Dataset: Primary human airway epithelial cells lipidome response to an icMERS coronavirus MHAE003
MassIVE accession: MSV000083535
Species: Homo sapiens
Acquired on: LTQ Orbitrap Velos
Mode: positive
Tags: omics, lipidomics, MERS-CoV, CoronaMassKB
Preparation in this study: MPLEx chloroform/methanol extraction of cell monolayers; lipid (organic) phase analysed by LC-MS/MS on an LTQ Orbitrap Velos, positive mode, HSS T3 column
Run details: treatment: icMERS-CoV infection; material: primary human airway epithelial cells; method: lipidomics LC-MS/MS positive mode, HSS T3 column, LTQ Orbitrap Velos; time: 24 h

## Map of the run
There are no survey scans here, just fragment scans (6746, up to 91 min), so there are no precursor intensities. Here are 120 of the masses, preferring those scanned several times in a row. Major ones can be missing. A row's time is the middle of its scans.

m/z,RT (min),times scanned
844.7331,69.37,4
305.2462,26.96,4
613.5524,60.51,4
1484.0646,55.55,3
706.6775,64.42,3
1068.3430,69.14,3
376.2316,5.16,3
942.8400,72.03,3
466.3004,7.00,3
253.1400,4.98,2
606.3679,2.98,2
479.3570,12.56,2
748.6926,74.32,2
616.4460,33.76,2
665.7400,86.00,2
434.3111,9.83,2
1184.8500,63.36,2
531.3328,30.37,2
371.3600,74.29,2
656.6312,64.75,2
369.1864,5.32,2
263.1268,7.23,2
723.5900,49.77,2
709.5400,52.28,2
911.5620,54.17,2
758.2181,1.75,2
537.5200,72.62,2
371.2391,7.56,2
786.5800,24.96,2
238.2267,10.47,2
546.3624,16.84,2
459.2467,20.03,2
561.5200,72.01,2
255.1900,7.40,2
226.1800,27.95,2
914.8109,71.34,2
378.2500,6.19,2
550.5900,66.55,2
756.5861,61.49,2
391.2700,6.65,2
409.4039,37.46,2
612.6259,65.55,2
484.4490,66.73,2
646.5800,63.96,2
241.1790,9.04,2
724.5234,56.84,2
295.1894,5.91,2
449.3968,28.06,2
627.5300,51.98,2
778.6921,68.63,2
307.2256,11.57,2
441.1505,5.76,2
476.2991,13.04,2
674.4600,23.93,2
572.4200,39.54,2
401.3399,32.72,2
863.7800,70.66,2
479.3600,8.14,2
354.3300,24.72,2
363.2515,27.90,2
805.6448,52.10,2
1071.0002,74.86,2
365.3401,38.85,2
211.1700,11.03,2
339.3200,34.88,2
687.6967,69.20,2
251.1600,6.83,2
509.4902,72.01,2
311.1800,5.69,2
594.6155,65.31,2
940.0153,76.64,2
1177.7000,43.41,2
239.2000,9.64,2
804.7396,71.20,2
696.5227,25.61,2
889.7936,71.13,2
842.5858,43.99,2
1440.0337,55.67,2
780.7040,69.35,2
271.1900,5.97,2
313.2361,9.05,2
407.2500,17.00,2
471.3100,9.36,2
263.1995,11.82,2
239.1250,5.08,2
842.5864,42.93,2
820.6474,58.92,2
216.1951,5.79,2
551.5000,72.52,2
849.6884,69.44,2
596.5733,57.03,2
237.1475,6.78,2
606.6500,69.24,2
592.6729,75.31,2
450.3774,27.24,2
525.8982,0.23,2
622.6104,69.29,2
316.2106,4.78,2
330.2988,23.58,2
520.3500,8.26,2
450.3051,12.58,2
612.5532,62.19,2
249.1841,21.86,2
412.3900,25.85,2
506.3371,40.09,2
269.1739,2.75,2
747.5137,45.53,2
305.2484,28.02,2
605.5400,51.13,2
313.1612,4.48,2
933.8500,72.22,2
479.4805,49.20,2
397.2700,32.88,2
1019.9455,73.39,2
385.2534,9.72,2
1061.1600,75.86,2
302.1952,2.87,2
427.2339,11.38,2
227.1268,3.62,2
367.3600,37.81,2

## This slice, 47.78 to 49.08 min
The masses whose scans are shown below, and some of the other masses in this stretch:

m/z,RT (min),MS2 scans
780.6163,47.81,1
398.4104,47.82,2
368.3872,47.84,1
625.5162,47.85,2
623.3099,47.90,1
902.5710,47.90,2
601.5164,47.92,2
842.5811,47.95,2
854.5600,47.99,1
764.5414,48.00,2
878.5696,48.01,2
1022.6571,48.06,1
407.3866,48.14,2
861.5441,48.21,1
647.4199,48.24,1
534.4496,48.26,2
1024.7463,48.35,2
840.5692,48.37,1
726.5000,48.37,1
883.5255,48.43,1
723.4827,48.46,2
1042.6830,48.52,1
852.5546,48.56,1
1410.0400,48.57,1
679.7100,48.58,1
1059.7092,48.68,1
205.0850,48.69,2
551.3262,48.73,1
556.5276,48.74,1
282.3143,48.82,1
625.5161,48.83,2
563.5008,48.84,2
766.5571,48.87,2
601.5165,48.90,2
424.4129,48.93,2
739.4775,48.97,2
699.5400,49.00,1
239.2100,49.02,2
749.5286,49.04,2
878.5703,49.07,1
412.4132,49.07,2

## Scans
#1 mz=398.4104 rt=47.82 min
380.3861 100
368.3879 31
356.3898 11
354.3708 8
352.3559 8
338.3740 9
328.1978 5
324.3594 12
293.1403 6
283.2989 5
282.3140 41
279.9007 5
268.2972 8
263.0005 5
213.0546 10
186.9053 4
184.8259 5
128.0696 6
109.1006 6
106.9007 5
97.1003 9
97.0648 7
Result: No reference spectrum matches. Formula: undetermined. Fragments with one fitting formula: 109.1006 C8H13+, 97.1003 C7H13+, 97.0648 C6H9O+.

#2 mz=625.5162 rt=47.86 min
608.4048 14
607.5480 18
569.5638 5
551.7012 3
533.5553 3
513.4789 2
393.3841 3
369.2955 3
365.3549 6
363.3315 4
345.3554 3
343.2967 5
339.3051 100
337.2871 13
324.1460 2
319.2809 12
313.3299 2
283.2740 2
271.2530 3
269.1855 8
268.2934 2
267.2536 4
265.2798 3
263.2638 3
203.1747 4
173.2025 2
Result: Ion C41H69O4+, likely [M+H-H2O]+ of C41H70O5; structure open. Likely class: Glycerolipids. This scan alone may not settle the call.
Peak assignments:
  343.2967 = C24H39O+
  339.3051 = C25H39+
  337.2871 = C25H37+

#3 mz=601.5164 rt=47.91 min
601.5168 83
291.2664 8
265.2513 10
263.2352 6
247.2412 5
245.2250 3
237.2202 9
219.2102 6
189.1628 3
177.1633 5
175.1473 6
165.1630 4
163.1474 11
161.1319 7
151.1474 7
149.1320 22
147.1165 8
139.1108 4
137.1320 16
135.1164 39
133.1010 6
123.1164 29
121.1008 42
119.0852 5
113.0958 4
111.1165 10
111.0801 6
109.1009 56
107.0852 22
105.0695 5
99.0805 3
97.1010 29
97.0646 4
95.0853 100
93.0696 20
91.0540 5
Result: Ion C39H69O4+, likely [M+H-H2O]+ of C39H70O5; structure open.
Peak assignments:
  601.5168 = C39H69O4+ precursor
  291.2664 = C20H35O+
  265.2513 = C18H33O+
  263.2352 = C18H31O+
  247.2412 = C18H31+
  237.2202 = C16H29O+
  219.2102 = C16H27+
  177.1633 = C13H21+
  175.1473 = C13H19+
  165.1630 = C12H21+
  163.1474 = C12H19+
  161.1319 = C12H17+
  151.1474 = C11H19+
  149.1320 = C11H17+
  147.1165 = C11H15+
  137.1320 = C10H17+
  135.1164 = C10H15+
  133.1010 = C10H13+
  123.1164 = C9H15+
  121.1008 = C9H13+
  119.0852 = C9H11+
  111.1165 = C8H15+
  111.0801 = C7H11O+
  109.1009 = C8H13+
  107.0852 = C8H11+
  105.0695 = C8H9+
  97.1010 = C7H13+
  97.0646 = C6H9O+
  95.0853 = C7H11+
  93.0696 = C7H9+
  91.0540 = C7H7+

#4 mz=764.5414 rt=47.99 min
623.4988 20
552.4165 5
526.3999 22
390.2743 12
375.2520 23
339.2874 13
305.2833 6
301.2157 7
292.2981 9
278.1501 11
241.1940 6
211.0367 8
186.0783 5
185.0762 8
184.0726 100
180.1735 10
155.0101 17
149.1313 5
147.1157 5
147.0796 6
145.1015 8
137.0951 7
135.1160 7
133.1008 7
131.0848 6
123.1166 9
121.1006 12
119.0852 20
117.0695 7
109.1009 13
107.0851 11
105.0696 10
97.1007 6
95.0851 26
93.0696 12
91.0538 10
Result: Ion formula probably C40H79NO10P+. This scan alone may not settle the call.
Peak assignments:
  623.4988 = C34H72O7P+
  526.3999 = C30H57NO4P+
  390.2743 = C20H41NO4P+
  375.2520 = C23H35O4+
  339.2874 = C21H39O3+
  305.2833 = C21H37O+
  301.2157 = C20H29O2+
  292.2981 = C20H38N+
  278.1501 = C12H25NO4P+
  241.1940 = C18H25+
  211.0367 = C6H12O6P+
  184.0726 = C5H15NO4P+
  180.1735 = C12H22N+
  155.0101 = C3H8O5P+
  149.1313 = C11H17+
  147.1157 = C11H15+
  147.0796 = C10H11O+
  145.1015 = C11H13+
  137.0951 = C9H13O+
  135.1160 = C10H15+
  133.1008 = C10H13+
  131.0848 = C10H11+
  123.1166 = C9H15+
  121.1006 = C9H13+
  119.0852 = C9H11+
  117.0695 = C9H9+
  109.1009 = C8H13+
  107.0851 = C8H11+
  105.0696 = C8H9+
  97.1007 = C7H13+
  95.0851 = C7H11+
  93.0696 = C7H9+
  91.0538 = C7H7+

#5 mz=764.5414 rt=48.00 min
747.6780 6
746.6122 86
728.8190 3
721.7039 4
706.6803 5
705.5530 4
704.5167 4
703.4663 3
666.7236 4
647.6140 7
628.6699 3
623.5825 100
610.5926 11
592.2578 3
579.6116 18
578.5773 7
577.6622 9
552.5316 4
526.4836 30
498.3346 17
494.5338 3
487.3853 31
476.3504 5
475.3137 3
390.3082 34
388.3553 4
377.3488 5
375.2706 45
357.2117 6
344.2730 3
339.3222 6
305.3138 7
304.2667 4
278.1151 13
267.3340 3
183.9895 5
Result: Ion formula probably C40H79NO10P+.

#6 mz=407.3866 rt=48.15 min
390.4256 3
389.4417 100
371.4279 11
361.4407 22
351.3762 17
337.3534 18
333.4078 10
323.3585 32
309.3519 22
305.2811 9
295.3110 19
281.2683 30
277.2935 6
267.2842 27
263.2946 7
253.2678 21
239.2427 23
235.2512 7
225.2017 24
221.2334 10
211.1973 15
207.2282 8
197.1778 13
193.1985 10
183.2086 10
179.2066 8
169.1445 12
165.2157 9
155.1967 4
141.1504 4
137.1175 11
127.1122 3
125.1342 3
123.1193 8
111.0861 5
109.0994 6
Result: The ion is C27H51O2+. This scan alone may not settle the call. Some main peaks are unassigned, so the spectrum may be mixed.

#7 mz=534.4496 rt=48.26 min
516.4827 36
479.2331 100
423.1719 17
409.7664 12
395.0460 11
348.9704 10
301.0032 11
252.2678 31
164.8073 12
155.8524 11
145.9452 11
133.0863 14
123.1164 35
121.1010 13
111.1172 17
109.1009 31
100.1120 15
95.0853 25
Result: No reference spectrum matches. Formula: undetermined. Fragments with one fitting formula: 133.0863 C6H13O3+, 123.1164 C9H15+, 121.1010 C9H13+, 111.1172 C8H15+, 109.1009 C8H13+, 100.1120 C6H14N+, 95.0853 C7H11+.

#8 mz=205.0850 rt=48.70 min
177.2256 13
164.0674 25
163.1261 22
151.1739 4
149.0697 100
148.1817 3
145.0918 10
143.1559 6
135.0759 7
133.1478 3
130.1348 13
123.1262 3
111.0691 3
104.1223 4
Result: The ion is C12H13O3+. This scan alone may not settle the call. Some main peaks are unassigned, so the spectrum may be mixed.

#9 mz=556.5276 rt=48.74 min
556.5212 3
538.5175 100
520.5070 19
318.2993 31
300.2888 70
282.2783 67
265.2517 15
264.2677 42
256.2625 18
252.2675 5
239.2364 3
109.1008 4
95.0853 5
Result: Ion C34H70NO4+, likely [M+H]+ of C34H69NO4; structure open. Likely class: Sphingolipids.
Peak assignments:
  538.5175 = C34H68NO3+
  520.5070 = C34H66NO2+
  318.2993 = C18H40NO3+
  300.2888 = C18H38NO2+
  282.2783 = C18H36NO+
  265.2517 = C18H33O+
  264.2677 = C18H34N+
  256.2625 = C16H34NO+
  252.2675 = C17H34N+
  95.0853 = C7H11+

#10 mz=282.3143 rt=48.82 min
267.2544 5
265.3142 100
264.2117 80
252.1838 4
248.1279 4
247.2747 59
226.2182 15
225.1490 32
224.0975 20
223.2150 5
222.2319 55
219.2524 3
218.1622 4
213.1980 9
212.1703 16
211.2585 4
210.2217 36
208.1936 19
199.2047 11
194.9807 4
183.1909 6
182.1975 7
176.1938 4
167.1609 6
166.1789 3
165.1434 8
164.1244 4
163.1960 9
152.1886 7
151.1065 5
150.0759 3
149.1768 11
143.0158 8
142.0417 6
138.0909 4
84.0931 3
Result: Ion formula probably C19H40N+. Some main peaks are unassigned, so the spectrum may be mixed.

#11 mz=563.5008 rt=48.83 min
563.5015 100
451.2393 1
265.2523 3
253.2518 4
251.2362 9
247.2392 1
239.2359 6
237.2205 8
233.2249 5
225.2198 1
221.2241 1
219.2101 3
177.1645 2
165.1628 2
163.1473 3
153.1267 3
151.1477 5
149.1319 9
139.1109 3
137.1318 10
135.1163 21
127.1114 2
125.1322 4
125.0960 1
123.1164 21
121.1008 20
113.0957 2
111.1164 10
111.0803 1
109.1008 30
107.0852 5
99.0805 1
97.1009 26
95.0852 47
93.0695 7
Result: Ion formula probably C36H67O4+.
Peak assignments:
  563.5015 = C36H67O4+ precursor
  265.2523 = C18H33O+
  253.2518 = C17H33O+
  251.2362 = C17H31O+
  239.2359 = C16H31O+
  237.2205 = C16H29O+
  233.2249 = C17H29+
  219.2101 = C16H27+
  165.1628 = C12H21+
  163.1473 = C12H19+
  153.1267 = C10H17O+
  151.1477 = C11H19+
  149.1319 = C11H17+
  139.1109 = C9H15O+
  137.1318 = C10H17+
  135.1163 = C10H15+
  125.1322 = C9H17+
  123.1164 = C9H15+
  121.1008 = C9H13+
  113.0957 = C7H13O+
  111.1164 = C8H15+
  109.1008 = C8H13+
  107.0852 = C8H11+
  97.1009 = C7H13+
  95.0852 = C7H11+
  93.0695 = C7H9+

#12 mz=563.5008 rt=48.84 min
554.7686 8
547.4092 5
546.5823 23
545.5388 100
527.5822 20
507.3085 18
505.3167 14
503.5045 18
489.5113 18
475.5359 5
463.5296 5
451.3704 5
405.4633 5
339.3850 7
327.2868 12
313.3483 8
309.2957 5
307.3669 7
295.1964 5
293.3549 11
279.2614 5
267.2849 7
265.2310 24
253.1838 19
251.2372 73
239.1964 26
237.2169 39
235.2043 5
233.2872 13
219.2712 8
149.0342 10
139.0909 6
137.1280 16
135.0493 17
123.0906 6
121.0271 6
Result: Ion formula probably C36H67O4+.

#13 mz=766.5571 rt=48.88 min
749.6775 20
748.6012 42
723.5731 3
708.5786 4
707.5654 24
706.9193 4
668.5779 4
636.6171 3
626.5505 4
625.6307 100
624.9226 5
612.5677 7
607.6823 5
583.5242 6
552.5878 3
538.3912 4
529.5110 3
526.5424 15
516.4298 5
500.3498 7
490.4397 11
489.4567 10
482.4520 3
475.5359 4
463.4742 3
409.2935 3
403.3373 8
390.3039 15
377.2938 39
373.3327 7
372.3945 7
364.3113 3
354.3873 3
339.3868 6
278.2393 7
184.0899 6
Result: Ion formula probably C40H81NO10P+. Some main peaks are unassigned, so the spectrum may be mixed.

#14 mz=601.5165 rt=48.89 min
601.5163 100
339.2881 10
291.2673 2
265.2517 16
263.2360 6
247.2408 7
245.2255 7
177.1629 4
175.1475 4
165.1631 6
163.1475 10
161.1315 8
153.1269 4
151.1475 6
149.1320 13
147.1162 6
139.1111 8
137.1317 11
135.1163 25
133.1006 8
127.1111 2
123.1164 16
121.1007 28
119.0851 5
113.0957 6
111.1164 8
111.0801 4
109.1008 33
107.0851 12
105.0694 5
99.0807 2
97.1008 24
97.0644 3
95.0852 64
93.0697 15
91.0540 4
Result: Ion C39H69O4+, likely [M+H-H2O]+ of C39H70O5; structure open.
Peak assignments:
  601.5163 = C39H69O4+ precursor
  339.2881 = C21H39O3+
  265.2517 = C18H33O+
  263.2360 = C18H31O+
  247.2408 = C18H31+
  245.2255 = C18H29+
  177.1629 = C13H21+
  175.1475 = C13H19+
  165.1631 = C12H21+
  163.1475 = C12H19+
  161.1315 = C12H17+
  153.1269 = C10H17O+
  151.1475 = C11H19+
  149.1320 = C11H17+
  147.1162 = C11H15+
  139.1111 = C9H15O+
  137.1317 = C10H17+
  135.1163 = C10H15+
  133.1006 = C10H13+
  123.1164 = C9H15+
  121.1007 = C9H13+
  119.0851 = C9H11+
  113.0957 = C7H13O+
  111.1164 = C8H15+
  111.0801 = C7H11O+
  109.1008 = C8H13+
  107.0851 = C8H11+
  105.0694 = C8H9+
  97.1008 = C7H13+
  97.0644 = C6H9O+
  95.0852 = C7H11+
  93.0697 = C7H9+
  91.0540 = C7H7+

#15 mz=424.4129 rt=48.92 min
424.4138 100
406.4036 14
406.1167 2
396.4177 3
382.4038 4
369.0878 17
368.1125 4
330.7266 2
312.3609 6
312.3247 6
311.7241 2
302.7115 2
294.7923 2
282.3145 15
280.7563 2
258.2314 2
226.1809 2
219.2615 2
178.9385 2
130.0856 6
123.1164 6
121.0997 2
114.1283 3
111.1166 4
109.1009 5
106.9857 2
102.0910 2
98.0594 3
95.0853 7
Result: Ion formula probably C27H54NO2+.
Peak assignments:
  424.4138 = C27H54NO2+ precursor
  406.4036 = C27H52NO+
  396.4177 = C26H54NO+
  382.4038 = C25H52NO+
  312.3609 = C21H46N+
  312.3247 = C20H42NO+
  282.3145 = C19H40N+
  130.0856 = C6H12NO2+
  123.1164 = C9H15+
  114.1283 = C7H16N+
  111.1166 = C8H15+
  109.1009 = C8H13+
  102.0910 = C5H12NO+
  98.0594 = C5H8NO+
  95.0853 = C7H11+

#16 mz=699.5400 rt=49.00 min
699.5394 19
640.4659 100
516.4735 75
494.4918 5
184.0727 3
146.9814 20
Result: Ion C37H77N2NaO6P+, likely [M+Na]+ of C37H77N2O6P; structure open.
Peak assignments:
  699.5394 = C37H77N2NaO6P+ precursor
  640.4659 = C34H68NNaO6P+
  494.4918 = C32H64NO2+
  146.9814 = C2H5NaO4P+

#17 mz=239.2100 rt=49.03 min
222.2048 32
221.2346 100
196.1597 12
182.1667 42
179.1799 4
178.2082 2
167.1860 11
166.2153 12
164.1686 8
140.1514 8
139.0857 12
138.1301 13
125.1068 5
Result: The ion is C14H27N2O+. This scan alone may not settle the call. Some main peaks are unassigned, so the spectrum may be mixed.

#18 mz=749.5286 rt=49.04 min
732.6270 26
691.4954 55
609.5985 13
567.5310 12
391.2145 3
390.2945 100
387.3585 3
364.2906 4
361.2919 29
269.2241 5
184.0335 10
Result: Ion formula probably C40H78O10P+.
Peak assignments:
  567.5310 = C36H71O4+
  361.2919 = C20H41O5+
  269.2241 = C20H29+

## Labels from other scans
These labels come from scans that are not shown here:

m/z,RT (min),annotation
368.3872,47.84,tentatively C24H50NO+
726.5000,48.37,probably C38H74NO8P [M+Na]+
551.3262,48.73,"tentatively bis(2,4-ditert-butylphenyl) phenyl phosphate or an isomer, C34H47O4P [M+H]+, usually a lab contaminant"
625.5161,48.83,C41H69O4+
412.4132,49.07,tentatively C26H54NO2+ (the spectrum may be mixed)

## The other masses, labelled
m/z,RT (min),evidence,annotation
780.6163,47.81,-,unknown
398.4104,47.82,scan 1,unknown
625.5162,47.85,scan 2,probably C41H70O5 [M+H-H2O]+
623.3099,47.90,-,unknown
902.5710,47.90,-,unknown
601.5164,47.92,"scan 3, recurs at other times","probably C39H70O5 [M+H-H2O]+ (perhaps background, or a peak's tail)"
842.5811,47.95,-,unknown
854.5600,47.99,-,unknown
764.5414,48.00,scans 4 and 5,tentatively C40H79NO10P+
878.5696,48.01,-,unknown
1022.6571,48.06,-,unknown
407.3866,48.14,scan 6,probably C27H51O2+ (the spectrum may be mixed)
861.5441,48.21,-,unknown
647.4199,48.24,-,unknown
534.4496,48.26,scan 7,unknown
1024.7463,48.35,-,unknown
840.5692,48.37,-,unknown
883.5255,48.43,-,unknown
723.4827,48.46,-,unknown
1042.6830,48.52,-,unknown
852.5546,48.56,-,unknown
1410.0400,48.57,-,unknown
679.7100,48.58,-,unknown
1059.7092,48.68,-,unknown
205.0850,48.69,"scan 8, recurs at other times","probably C12H13O3+ (the spectrum may be mixed) (perhaps background, or a peak's tail)"
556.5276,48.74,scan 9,probably C34H69NO4 [M+H]+
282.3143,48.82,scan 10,tentatively C19H40N+ (the spectrum may be mixed)
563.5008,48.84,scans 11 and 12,tentatively C36H67O4+
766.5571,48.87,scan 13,tentatively C40H81NO10P+ (the spectrum may be mixed)
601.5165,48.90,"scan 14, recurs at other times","probably C39H70O5 [M+H-H2O]+ (perhaps background, or a peak's tail)"
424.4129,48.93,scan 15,tentatively C27H54NO2+
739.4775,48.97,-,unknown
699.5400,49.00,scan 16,probably C37H77N2O6P [M+Na]+
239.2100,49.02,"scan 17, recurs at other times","probably C14H27N2O+ (the spectrum may be mixed) (perhaps background, or a peak's tail)"
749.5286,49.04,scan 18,tentatively C40H78O10P+
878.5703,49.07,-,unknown